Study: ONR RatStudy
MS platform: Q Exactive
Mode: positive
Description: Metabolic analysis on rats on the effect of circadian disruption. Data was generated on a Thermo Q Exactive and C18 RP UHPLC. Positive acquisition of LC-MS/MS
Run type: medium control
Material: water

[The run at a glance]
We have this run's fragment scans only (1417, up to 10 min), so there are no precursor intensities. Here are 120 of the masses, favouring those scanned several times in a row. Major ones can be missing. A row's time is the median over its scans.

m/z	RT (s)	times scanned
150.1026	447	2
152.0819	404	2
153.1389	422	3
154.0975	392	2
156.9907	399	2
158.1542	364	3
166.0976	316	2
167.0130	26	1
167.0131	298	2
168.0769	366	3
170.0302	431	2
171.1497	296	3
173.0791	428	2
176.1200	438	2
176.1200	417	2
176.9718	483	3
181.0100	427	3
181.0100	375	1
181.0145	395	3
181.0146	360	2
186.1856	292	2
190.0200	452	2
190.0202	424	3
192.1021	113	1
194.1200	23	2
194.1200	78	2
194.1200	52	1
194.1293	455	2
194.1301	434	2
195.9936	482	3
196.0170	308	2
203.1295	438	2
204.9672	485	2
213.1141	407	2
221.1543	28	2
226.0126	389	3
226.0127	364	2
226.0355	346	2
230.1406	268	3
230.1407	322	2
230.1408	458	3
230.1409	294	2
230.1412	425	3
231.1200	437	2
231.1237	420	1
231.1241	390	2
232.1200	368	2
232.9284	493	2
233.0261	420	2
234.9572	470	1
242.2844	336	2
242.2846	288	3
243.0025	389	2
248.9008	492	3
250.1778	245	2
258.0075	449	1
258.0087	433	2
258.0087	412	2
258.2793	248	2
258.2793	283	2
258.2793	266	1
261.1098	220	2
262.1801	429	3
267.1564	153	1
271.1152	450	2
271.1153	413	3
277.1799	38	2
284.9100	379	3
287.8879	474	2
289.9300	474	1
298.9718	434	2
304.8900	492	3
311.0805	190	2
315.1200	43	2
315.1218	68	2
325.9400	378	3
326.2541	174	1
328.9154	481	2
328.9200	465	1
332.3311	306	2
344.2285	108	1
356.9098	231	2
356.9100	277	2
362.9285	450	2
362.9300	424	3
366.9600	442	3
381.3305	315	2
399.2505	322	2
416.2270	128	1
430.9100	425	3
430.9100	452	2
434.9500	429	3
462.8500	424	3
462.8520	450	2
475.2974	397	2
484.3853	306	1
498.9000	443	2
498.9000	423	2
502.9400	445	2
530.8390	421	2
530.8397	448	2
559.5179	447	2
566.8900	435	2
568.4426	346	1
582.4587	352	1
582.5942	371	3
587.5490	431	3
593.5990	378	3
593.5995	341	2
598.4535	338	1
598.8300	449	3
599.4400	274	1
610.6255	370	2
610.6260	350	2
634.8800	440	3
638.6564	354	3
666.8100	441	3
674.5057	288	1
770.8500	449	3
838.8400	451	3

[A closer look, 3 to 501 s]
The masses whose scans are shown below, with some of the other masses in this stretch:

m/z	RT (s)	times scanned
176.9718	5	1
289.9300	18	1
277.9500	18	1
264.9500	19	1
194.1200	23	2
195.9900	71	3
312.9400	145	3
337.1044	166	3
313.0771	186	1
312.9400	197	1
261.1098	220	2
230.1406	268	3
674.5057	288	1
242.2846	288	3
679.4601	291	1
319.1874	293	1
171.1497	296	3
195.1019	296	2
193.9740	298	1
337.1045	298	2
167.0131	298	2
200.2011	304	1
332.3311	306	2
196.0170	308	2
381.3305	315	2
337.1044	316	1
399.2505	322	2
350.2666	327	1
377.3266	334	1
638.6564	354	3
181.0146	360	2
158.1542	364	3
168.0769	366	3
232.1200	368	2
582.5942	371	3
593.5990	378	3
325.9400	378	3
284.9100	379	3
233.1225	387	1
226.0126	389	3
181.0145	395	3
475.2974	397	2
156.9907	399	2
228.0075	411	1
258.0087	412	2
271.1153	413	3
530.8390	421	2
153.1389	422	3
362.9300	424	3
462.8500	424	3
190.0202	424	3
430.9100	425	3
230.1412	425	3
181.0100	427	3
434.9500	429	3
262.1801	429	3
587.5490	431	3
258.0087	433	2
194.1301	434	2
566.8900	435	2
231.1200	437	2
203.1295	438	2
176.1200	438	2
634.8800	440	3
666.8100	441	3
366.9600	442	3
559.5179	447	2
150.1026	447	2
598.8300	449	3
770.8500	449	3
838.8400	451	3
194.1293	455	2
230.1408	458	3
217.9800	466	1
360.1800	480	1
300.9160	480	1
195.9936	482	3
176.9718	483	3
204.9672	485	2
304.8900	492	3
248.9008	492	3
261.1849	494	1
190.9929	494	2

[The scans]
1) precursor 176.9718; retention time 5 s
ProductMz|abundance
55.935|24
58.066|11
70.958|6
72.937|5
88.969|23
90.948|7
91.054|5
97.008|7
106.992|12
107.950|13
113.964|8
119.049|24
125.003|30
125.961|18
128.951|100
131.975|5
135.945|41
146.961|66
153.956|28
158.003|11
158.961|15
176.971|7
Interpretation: Reads as inorganic or metal-containing ion.

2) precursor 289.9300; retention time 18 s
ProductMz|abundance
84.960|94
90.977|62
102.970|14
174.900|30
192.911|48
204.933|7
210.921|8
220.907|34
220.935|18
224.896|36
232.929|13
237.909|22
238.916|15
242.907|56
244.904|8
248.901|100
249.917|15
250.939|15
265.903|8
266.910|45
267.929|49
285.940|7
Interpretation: Reads as inorganic or metal-containing ion.

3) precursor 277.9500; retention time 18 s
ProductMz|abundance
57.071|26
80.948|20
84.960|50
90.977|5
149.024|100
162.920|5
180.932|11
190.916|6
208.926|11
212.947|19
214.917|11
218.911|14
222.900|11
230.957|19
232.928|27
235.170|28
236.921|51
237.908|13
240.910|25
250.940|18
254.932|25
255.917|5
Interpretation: Reads as inorganic or metal-containing ion.

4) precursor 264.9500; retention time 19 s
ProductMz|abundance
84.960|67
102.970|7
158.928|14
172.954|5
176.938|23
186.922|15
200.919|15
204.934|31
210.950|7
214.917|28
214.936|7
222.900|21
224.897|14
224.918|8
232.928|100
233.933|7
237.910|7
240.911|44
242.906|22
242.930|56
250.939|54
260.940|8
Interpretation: Reads as inorganic or metal-containing ion.

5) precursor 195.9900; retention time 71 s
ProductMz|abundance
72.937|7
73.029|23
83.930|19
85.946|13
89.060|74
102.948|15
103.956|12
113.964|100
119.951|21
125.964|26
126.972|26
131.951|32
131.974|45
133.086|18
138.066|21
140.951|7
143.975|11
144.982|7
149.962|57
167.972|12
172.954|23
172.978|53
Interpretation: Reads as inorganic or metal-containing ion.

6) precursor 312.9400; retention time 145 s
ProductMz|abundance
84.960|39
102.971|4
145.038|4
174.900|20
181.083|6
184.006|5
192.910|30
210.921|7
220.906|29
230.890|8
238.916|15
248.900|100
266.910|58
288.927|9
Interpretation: Reads as inorganic or metal-containing ion.

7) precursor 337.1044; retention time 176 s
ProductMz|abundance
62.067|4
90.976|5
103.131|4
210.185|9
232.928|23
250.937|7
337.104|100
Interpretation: Tentative composition C18H18NaO5+. Another ion of the same compound would help confirm this.

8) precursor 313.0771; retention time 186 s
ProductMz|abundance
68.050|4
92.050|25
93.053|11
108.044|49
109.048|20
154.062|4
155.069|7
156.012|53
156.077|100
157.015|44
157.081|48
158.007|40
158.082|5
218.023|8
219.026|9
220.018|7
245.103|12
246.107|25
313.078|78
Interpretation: Tentative formulas, best first: C12H14FN4O3S+, score 0.09. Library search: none.

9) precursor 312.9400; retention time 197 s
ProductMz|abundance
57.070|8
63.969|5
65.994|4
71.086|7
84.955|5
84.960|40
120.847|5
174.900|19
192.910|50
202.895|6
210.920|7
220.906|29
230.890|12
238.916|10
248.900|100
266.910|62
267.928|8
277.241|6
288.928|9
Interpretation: Reads as inorganic or metal-containing ion.

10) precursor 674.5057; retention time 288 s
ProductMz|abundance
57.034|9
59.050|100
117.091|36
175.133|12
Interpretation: PPG (11), CC(O)COC(C)COC(C)COC(C)COC(C)COC(C)COC(C)COC(C)COC(C)COC(C)COC(C)CO; C33H68O12, [M+NH4]+. No standard was run. Class: Organooxygen compounds.
Ranked candidates for C33H68O12 [M+NH4]+:
0.94 PPG (11), CC(O)COC(C)COC(C)COC(C)COC(C)COC(C)COC(C)COC(C)COC(C)COC(C)COC(C)CO
0.06 other
Assigned peaks:
175.133 = C9H19O3+
117.091 = C6H13O2+
59.050 = C3H7O+
57.034 = C3H5O+

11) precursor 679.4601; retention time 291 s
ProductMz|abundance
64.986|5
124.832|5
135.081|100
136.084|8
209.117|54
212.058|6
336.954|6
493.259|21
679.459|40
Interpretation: Appears at about the same time as scan 10, and the two masses fit one molecule, C33H68O12, as [M+NH4]+ there and [M+Na]+ here. Likely PPG (11), CC(O)COC(C)COC(C)COC(C)COC(C)COC(C)COC(C)COC(C)COC(C)COC(C)COC(C)CO (C33H68O12, [M+Na]+). Class: Organooxygen compounds. Another ion of the same compound would help confirm this.
Assigned peaks:
679.459 = C33H68NaO12+ precursor
209.117 = C12H17O3+
135.081 = C9H11O+

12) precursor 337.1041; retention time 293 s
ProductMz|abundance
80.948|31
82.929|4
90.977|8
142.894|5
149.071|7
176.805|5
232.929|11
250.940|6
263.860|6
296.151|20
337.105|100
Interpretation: Tentative composition C18H18NaO5+. Another ion of the same compound would help confirm this.

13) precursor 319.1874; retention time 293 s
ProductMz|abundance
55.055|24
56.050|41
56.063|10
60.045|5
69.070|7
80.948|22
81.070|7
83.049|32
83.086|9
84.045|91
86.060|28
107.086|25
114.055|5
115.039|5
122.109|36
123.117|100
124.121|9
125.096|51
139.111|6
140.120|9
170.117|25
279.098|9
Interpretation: Ion C14H27N2O6+, likely [M+NH4]+ of C14H23NO6; structure open. Class: Fatty Acyls. Another ion of the same compound would help confirm this.
Assigned peaks:
170.117 = C9H16NO2+
139.111 = C9H15O+
125.096 = C8H13O+
123.117 = C9H15+
115.039 = C5H7O3+
114.055 = C5H8NO2+
107.086 = C8H11+
86.060 = C4H8NO+
84.045 = C4H6NO+
83.086 = C6H11+
83.049 = C5H7O+
81.070 = C6H9+
69.070 = C5H9+
60.045 = C2H6NO+
56.050 = C3H6N+
55.055 = C4H7+

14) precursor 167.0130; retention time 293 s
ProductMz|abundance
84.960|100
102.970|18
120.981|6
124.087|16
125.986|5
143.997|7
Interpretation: Likely calcium adduct ion: CaC5H7N2O2+.

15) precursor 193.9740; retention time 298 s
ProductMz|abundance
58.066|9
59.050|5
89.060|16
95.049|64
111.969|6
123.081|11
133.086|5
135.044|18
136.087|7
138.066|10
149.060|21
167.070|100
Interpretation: Formula: undetermined. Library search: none.

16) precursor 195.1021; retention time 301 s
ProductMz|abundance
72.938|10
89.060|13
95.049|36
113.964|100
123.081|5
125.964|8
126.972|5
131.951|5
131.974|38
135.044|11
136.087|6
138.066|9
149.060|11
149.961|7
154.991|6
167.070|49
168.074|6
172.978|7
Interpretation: Ion C11H15O3+, likely [M+H]+ of C11H14O3; structure open.

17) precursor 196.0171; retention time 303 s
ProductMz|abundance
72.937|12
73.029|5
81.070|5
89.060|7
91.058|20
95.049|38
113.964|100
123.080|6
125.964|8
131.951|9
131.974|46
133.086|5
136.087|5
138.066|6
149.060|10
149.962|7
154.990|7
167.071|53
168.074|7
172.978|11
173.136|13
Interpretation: Likely iron adduct ion: FeC6H10N3O+.

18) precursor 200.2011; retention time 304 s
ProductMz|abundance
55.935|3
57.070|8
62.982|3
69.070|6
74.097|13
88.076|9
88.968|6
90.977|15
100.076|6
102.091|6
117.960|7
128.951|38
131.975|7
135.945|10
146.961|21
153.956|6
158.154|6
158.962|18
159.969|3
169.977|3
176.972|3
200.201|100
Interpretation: Ion C12H26NO+, likely [M+H]+ of C12H25NO; structure open.

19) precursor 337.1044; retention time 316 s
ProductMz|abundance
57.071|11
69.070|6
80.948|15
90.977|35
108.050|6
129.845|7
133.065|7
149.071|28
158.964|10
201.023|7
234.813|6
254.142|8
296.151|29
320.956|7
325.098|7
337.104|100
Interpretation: Formula: undetermined. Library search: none.

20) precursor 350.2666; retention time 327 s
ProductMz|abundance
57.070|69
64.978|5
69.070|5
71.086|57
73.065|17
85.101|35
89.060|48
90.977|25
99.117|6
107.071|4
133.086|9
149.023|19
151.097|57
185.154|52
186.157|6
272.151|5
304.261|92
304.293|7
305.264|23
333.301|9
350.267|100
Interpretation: Precursor loses CH2O2 to 304.261. Formula: undetermined. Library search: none.

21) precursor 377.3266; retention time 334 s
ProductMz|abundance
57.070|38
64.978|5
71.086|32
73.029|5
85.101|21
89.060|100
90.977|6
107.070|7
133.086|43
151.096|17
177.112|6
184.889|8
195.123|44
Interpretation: [M+H]+ of C21H44O5; a weak lead is 2-[2-[2-(2-tridecoxyethoxy)ethoxy]ethoxy]ethanol, CCCCCCCCCCCCCOCCOCCOCCOCCO or something close to it. Class: Organooxygen compounds.
Assigned peaks:
195.123 = C8H19O5+
151.096 = C6H15O4+
107.070 = C4H11O3+
85.101 = C6H13+
73.029 = C3H5O2+
71.086 = C5H11+
57.070 = C4H9+

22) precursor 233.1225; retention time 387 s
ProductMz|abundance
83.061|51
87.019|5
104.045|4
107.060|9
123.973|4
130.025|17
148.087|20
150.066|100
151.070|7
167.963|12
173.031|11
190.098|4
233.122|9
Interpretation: Ion C11H14N5O+, likely [M+H]+ of C11H13N5O; structure open. The selected precursor is its M+1 isotope peak.

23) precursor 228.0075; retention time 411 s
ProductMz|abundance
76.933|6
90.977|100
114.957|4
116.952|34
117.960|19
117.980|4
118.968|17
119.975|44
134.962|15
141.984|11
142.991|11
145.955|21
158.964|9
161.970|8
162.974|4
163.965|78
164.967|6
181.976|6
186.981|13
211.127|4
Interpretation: Reads as inorganic or metal-containing ion.

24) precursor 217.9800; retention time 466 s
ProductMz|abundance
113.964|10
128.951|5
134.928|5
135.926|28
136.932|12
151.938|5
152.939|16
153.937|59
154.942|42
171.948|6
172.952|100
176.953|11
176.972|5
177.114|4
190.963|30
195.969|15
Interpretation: Reads as inorganic or metal-containing ion.

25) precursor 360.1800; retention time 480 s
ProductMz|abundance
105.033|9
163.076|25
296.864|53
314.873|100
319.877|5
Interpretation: Tentative composition C20H26NO5+. Much of the strong signal is not assigned to this ion.

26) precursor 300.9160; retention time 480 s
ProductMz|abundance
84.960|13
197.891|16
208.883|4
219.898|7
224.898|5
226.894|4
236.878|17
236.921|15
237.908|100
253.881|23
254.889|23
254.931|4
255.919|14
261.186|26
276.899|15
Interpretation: Reads as inorganic or metal-containing ion.

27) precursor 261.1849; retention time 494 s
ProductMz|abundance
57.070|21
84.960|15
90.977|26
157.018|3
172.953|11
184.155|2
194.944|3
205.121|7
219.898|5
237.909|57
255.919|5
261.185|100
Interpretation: Tentative composition C17H25O2+. The call may need more than this one scan.

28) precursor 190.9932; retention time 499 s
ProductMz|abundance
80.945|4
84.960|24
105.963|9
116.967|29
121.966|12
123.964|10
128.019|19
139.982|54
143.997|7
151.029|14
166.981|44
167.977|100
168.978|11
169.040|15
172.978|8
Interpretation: Reads as inorganic or metal-containing ion.

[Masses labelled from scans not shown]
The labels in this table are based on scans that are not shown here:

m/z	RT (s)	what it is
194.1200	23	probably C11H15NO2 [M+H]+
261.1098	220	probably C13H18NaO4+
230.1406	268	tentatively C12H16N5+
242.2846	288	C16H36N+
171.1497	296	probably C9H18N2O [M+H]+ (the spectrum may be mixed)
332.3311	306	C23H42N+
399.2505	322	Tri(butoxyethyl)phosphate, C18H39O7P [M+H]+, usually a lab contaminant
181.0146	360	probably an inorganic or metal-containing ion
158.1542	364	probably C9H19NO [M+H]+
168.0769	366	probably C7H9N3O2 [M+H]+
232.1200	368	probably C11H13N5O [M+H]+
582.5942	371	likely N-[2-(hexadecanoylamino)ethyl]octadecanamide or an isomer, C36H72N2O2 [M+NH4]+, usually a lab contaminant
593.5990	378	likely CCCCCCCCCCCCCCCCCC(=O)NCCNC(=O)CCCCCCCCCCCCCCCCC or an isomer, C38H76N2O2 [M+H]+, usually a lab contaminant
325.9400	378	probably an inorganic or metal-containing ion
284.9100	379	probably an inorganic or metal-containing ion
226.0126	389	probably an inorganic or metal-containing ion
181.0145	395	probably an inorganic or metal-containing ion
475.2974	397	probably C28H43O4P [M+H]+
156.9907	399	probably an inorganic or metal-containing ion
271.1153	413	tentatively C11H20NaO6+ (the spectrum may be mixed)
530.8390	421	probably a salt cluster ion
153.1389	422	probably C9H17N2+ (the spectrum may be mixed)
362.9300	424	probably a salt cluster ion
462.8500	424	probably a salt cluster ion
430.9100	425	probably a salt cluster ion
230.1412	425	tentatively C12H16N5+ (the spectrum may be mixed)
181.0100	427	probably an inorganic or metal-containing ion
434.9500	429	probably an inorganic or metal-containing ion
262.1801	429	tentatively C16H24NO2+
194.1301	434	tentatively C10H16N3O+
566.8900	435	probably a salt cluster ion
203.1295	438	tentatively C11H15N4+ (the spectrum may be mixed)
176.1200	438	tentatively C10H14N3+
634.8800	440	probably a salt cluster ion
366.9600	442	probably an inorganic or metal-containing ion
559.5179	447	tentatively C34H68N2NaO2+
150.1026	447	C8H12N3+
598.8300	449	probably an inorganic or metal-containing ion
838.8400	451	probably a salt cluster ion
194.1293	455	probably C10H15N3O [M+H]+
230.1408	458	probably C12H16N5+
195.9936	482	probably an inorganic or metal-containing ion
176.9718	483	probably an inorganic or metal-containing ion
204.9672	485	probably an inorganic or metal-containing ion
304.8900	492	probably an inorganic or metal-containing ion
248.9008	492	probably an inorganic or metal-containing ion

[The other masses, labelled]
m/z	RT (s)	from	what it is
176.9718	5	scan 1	probably an inorganic or metal-containing ion
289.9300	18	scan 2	probably an inorganic or metal-containing ion
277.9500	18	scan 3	probably an inorganic or metal-containing ion
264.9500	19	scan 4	probably an inorganic or metal-containing ion
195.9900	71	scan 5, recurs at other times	probably an inorganic or metal-containing ion (perhaps background, or a peak's tail)
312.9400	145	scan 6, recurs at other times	probably an inorganic or metal-containing ion (perhaps background, or a peak's tail)
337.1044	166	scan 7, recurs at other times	tentatively C18H18NaO5+ (perhaps background, or a peak's tail)
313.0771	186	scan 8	not assigned
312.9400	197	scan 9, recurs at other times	probably an inorganic or metal-containing ion (perhaps background, or a peak's tail)
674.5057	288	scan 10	PPG (11), C33H68O12 [M+NH4]+, usually a lab contaminant
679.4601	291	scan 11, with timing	probably [M+Na]+ of the molecule that gives 674.5057 (PPG (11)), usually a lab contaminant
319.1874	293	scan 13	probably C14H23NO6 [M+NH4]+
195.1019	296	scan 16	probably C11H14O3 [M+H]+
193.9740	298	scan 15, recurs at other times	not assigned (perhaps background, or a peak's tail)
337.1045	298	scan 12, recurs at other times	tentatively C18H18NaO5+ (perhaps background, or a peak's tail)
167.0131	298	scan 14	probably a calcium adduct ion
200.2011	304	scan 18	probably C12H25NO [M+H]+
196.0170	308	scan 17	probably an iron adduct ion
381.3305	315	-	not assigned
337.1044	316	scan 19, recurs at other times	not assigned (perhaps background, or a peak's tail)
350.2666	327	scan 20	not assigned
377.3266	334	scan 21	tentatively 2-[2-[2-(2-tridecoxyethoxy)ethoxy]ethoxy]ethanol or an isomer, C21H44O5 [M+H]+, usually a lab contaminant
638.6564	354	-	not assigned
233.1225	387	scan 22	perhaps an isotope peak of C11H14N5O+
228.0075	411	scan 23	probably an inorganic or metal-containing ion
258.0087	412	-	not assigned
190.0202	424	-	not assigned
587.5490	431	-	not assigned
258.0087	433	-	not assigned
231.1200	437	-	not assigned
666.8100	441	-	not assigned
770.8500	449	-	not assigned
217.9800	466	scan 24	probably an inorganic or metal-containing ion
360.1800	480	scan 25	tentatively C20H26NO5+ (the spectrum may be mixed)
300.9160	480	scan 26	probably an inorganic or metal-containing ion
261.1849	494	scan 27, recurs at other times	tentatively C17H25O2+ (perhaps background, or a peak's tail)
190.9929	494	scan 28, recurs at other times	probably an inorganic or metal-containing ion (perhaps background, or a peak's tail)

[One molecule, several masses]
- At 288 s, 2 masses probably come from one molecule, PPG (11) (C33H68O12), usually a lab contaminant: 674.5057 [M+NH4]+ and 679.4601 [M+Na]+.